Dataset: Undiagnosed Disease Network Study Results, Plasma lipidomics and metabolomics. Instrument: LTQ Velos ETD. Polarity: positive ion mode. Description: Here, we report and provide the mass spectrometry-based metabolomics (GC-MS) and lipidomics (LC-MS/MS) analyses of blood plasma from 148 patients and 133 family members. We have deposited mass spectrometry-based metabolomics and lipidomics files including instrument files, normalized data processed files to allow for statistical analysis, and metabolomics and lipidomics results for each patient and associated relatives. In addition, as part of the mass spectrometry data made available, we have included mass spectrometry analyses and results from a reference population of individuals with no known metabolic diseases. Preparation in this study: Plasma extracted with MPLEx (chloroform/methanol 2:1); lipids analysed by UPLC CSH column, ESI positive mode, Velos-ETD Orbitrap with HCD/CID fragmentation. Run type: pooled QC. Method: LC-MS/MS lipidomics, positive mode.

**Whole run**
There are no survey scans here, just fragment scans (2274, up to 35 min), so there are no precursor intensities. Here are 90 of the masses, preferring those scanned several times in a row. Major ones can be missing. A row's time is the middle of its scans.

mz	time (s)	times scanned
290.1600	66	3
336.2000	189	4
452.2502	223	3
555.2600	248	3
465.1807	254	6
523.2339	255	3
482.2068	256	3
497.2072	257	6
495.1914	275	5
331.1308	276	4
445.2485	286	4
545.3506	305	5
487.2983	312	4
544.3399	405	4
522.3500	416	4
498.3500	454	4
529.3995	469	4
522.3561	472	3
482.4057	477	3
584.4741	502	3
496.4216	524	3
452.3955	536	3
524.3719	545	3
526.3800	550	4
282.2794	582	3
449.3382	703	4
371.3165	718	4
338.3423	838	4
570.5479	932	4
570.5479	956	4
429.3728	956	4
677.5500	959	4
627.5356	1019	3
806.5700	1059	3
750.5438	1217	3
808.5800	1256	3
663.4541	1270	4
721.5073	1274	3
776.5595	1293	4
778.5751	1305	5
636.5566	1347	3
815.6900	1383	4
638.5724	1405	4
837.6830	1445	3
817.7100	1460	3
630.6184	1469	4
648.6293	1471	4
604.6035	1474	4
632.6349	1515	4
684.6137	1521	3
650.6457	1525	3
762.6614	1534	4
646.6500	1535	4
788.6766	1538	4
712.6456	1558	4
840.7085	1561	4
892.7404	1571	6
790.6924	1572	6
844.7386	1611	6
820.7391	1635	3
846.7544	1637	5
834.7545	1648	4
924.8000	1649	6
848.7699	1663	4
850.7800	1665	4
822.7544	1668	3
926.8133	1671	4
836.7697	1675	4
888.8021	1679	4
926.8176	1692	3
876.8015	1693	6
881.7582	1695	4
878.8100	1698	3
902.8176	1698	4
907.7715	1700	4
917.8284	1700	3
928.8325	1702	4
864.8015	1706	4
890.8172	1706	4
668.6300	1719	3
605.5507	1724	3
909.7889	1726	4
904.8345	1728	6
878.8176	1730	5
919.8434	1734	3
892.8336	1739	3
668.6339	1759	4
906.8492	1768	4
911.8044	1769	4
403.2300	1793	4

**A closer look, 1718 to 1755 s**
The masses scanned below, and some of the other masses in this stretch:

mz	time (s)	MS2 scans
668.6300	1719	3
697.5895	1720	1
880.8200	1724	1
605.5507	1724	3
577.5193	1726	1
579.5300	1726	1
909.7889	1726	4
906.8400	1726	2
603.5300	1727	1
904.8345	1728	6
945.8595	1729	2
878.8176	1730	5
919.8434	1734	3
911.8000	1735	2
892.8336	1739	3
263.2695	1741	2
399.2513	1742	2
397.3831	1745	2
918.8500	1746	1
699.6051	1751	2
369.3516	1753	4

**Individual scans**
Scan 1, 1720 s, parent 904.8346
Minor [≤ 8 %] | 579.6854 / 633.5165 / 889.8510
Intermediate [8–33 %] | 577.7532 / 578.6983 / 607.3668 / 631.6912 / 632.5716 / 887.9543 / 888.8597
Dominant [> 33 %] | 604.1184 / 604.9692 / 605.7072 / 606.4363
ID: Best ion formula, uncertain: C57H110NO6+.

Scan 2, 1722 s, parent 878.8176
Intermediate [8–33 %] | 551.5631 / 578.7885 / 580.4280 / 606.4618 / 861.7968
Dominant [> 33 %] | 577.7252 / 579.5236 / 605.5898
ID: Best ion formula, uncertain: C55H108NO6+.
Peak formulas, by exact mass:
- 605.5898 C40H77O3+

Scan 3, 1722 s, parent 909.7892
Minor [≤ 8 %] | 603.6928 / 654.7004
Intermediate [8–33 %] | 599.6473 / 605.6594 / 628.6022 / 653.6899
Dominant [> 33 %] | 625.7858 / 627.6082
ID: Ion C57H106NaO6+, likely [M+Na]+ of C57H106O6; structure open. Likely class: Glycerolipids. This scan alone may not settle the call.
Peak formulas, by exact mass:
- 605.6594 C42H85O+

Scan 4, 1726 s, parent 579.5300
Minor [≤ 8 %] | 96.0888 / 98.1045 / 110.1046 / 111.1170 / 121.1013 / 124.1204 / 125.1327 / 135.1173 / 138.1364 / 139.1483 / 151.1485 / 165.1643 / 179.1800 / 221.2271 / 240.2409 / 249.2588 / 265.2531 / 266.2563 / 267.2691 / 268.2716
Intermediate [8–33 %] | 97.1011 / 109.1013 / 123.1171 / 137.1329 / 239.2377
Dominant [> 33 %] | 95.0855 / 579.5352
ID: Small ions: 165.1643 C12H21+, 151.1485 C11H19+, 137.1329 C10H17+, 125.1327 C9H17+, 123.1171 C9H15+, 111.1170 C8H15+, 109.1013 C8H13+, 97.1011 C7H13+, 95.0855 C7H11+.

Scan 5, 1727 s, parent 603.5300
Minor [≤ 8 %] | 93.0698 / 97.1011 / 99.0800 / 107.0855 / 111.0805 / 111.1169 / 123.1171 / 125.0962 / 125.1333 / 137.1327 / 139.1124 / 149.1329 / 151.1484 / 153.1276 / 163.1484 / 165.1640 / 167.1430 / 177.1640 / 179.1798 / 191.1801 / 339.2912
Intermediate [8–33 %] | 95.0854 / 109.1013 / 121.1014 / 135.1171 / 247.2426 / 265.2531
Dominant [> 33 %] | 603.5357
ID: Small ions: 165.1640 C12H21+, 163.1484 C12H19+, 153.1276 C10H17O+, 151.1484 C11H19+, 149.1329 C11H17+, 139.1124 C9H15O+, 137.1327 C10H17+, 135.1171 C10H15+, 123.1171 C9H15+, 121.1014 C9H13+, 111.1169 C8H15+, 109.1013 C8H13+, 107.0855 C8H11+, 97.1011 C7H13+, 95.0854 C7H11+, 93.0698 C7H9+.

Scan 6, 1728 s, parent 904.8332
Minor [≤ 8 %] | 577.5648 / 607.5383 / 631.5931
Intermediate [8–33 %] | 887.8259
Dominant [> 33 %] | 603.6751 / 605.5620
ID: Appears at about the same time as scan 3, and the two masses fit one molecule, C57H106O6, as [M+Na]+ there and [M+NH4]+ here. The ion is then C57H110NO6+.

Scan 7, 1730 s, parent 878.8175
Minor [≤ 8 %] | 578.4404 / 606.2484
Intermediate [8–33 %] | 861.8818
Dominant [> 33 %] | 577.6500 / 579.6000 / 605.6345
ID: Best ion formula, uncertain: C55H108NO6+. This scan alone may not settle the call.

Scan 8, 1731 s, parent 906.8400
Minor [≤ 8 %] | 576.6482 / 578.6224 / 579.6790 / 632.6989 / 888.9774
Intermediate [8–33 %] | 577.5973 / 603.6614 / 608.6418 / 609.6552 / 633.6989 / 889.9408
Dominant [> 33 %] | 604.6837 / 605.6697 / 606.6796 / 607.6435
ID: Best ion formula, uncertain: C57H110NO6+. The selected precursor is its M+2 isotope peak.

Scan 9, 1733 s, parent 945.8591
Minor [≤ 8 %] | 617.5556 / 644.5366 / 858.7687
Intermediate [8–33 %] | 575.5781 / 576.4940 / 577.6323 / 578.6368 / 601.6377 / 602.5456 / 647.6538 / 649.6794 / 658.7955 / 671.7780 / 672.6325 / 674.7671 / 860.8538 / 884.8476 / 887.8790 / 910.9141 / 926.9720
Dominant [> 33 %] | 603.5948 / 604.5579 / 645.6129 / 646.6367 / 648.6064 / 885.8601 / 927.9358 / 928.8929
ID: Best ion formula, uncertain: C59H113N2O6+. Another ion of the same compound would help confirm this.

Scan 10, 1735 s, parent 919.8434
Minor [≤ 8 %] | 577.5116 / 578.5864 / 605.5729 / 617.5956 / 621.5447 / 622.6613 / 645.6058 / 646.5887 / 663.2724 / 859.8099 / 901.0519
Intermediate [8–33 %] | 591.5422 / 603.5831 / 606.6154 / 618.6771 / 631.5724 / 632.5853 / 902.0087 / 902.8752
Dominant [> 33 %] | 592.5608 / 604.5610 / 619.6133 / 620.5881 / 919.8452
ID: Best ion formula, uncertain: C57H111N2O6+. Another ion of the same compound would help confirm this.
Peak formulas, by exact mass:
- 919.8452 C57H111N2O6+ (precursor)
- 632.5853 C37H78NO6+
- 619.6133 C40H79N2O2+
- 603.5831 C39H75N2O2+
- 578.5864 C38H76NO2+

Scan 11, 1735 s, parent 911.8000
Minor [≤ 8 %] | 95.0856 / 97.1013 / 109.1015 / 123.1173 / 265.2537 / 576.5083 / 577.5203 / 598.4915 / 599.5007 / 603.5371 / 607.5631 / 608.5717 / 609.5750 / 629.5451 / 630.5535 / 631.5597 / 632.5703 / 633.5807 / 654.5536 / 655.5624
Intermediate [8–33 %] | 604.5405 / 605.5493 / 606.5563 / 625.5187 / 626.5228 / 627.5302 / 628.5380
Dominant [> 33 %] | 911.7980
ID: Small ions: 109.1015 C8H13+, 97.1013 C7H13+, 95.0856 C7H11+.

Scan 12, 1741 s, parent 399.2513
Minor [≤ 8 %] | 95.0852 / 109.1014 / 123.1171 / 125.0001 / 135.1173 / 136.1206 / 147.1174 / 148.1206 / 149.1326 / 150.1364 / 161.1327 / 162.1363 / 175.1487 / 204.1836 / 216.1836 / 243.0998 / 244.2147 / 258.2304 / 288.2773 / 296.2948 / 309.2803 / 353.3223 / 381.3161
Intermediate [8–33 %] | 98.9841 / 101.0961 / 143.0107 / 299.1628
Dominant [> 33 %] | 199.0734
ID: [M+H]+ of C18H39O7P, probably Tri(butoxyethyl)phosphate, CCCCOCCOP(=O)(OCCOCCCC)OCCOCCCC.
Chance of each structure for C18H39O7P [M+H]+:
- Tri(butoxyethyl)phosphate, CCCCOCCOP(=O)(OCCOCCCC)OCCOCCCC 87%
- not listed 13%
Peak formulas, by exact mass:
- 299.1628 C12H28O6P+ (piece *OP(=O)(OCCOCCCC)OCCOCCCC)
- 199.0734 C6H16O5P+
- 161.1327 C12H17+
- 147.1174 C11H15+
- 143.0107 C2H8O5P+
- 135.1173 C10H15+
- 125.0001 C2H6O4P+
- 109.1014 C8H13+
- 101.0961 C6H13O+ (piece *CCOCCCC)
- 98.9841 H4O4P+

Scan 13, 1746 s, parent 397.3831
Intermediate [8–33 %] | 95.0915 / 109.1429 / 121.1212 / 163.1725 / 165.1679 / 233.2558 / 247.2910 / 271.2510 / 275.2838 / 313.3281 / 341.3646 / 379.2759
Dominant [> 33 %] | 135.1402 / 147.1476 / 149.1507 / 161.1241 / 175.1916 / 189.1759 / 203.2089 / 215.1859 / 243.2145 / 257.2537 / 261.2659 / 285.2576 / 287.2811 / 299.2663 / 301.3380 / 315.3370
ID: Best ion formula, uncertain: C29H49+. This scan alone may not settle the call. Some main peaks are unassigned, so the spectrum may be mixed.

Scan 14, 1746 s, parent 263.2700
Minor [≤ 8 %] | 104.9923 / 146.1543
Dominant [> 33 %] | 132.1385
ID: Best ion formula, uncertain: C14H35N2O2+.
Peak formulas, by exact mass:
- 132.1385 C7H18NO+

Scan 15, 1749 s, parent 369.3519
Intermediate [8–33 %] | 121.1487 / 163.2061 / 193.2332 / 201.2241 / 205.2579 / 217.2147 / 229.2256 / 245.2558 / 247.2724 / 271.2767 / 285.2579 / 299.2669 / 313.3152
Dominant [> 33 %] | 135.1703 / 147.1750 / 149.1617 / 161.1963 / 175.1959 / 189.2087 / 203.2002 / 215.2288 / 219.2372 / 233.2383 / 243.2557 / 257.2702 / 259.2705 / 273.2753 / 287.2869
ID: Best ion formula, uncertain: C27H45+. This scan alone may not settle the call. Some main peaks are unassigned, so the spectrum may be mixed.

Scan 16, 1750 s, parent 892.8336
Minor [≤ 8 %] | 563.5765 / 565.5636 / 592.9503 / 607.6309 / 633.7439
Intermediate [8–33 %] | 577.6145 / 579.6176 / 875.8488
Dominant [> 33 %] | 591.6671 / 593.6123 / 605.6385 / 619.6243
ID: Best ion formula, uncertain: C56H110NO6+. This scan alone may not settle the call.
Peak formulas, by exact mass:
- 563.5765 C38H75O2+

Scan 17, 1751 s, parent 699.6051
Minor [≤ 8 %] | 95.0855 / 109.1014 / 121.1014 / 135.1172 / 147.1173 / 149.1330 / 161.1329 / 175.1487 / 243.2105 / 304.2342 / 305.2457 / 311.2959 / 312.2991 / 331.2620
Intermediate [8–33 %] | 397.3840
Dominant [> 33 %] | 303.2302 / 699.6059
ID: [M+Na]+ of C47H80O2; probably SE 29:1/18:2, CCCCCC=CCC=CCCCCCCCC(=O)OC1CCC2(C)C(=CCC3C2CCC2(C)C(C(C)CCC(CC)C(C)C)CCC32)C1 or a near isomer. Likely class: Steroids and steroid derivatives.
Peak formulas, by exact mass:
- 699.6059 C47H80NaO2+ (precursor)
- 397.3840 C29H49+
- 303.2302 C18H32NaO2+
- 161.1329 C12H17+
- 149.1330 C11H17+
- 147.1173 C11H15+

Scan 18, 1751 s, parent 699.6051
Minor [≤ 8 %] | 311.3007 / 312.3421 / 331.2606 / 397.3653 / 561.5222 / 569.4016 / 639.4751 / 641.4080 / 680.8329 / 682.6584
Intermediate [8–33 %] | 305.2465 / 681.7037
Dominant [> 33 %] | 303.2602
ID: Ion formula C47H80NaO2+; adduct and structure open. This scan alone may not settle the call.

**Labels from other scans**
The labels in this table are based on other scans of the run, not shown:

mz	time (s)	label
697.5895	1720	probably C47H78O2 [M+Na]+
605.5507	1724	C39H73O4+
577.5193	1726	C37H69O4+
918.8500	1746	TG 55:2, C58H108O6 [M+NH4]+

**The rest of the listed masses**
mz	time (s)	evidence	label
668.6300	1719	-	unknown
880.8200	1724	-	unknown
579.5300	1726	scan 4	unknown
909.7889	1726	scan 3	probably C57H106O6 [M+Na]+
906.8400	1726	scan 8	perhaps an isotope peak of C57H110NO6+
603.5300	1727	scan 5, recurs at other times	unknown (perhaps background, or a peak's tail)
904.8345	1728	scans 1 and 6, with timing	probably [M+NH4]+ of the molecule that gives 909.7889 (C57H106O6)
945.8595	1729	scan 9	tentatively C59H113N2O6+
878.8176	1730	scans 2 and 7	tentatively C55H108NO6+
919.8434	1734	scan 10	tentatively C57H111N2O6+
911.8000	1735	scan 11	unknown
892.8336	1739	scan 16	tentatively C56H110NO6+
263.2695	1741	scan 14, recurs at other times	tentatively C14H35N2O2+ (perhaps background, or a peak's tail)
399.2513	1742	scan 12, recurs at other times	likely Tri(butoxyethyl)phosphate, C18H39O7P [M+H]+, usually a lab contaminant (perhaps background, or a peak's tail)
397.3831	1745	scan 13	tentatively C29H49+ (the spectrum may be mixed)
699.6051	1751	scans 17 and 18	likely SE 29:1/18:2 or an isomer, C47H80O2 [M+Na]+
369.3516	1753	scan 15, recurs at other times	tentatively C27H45+ (the spectrum may be mixed) (perhaps background, or a peak's tail)

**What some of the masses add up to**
- At 1726 s, 2 masses probably come from one molecule, C57H106O6: 909.7889 [M+Na]+ and 904.8345 [M+NH4]+.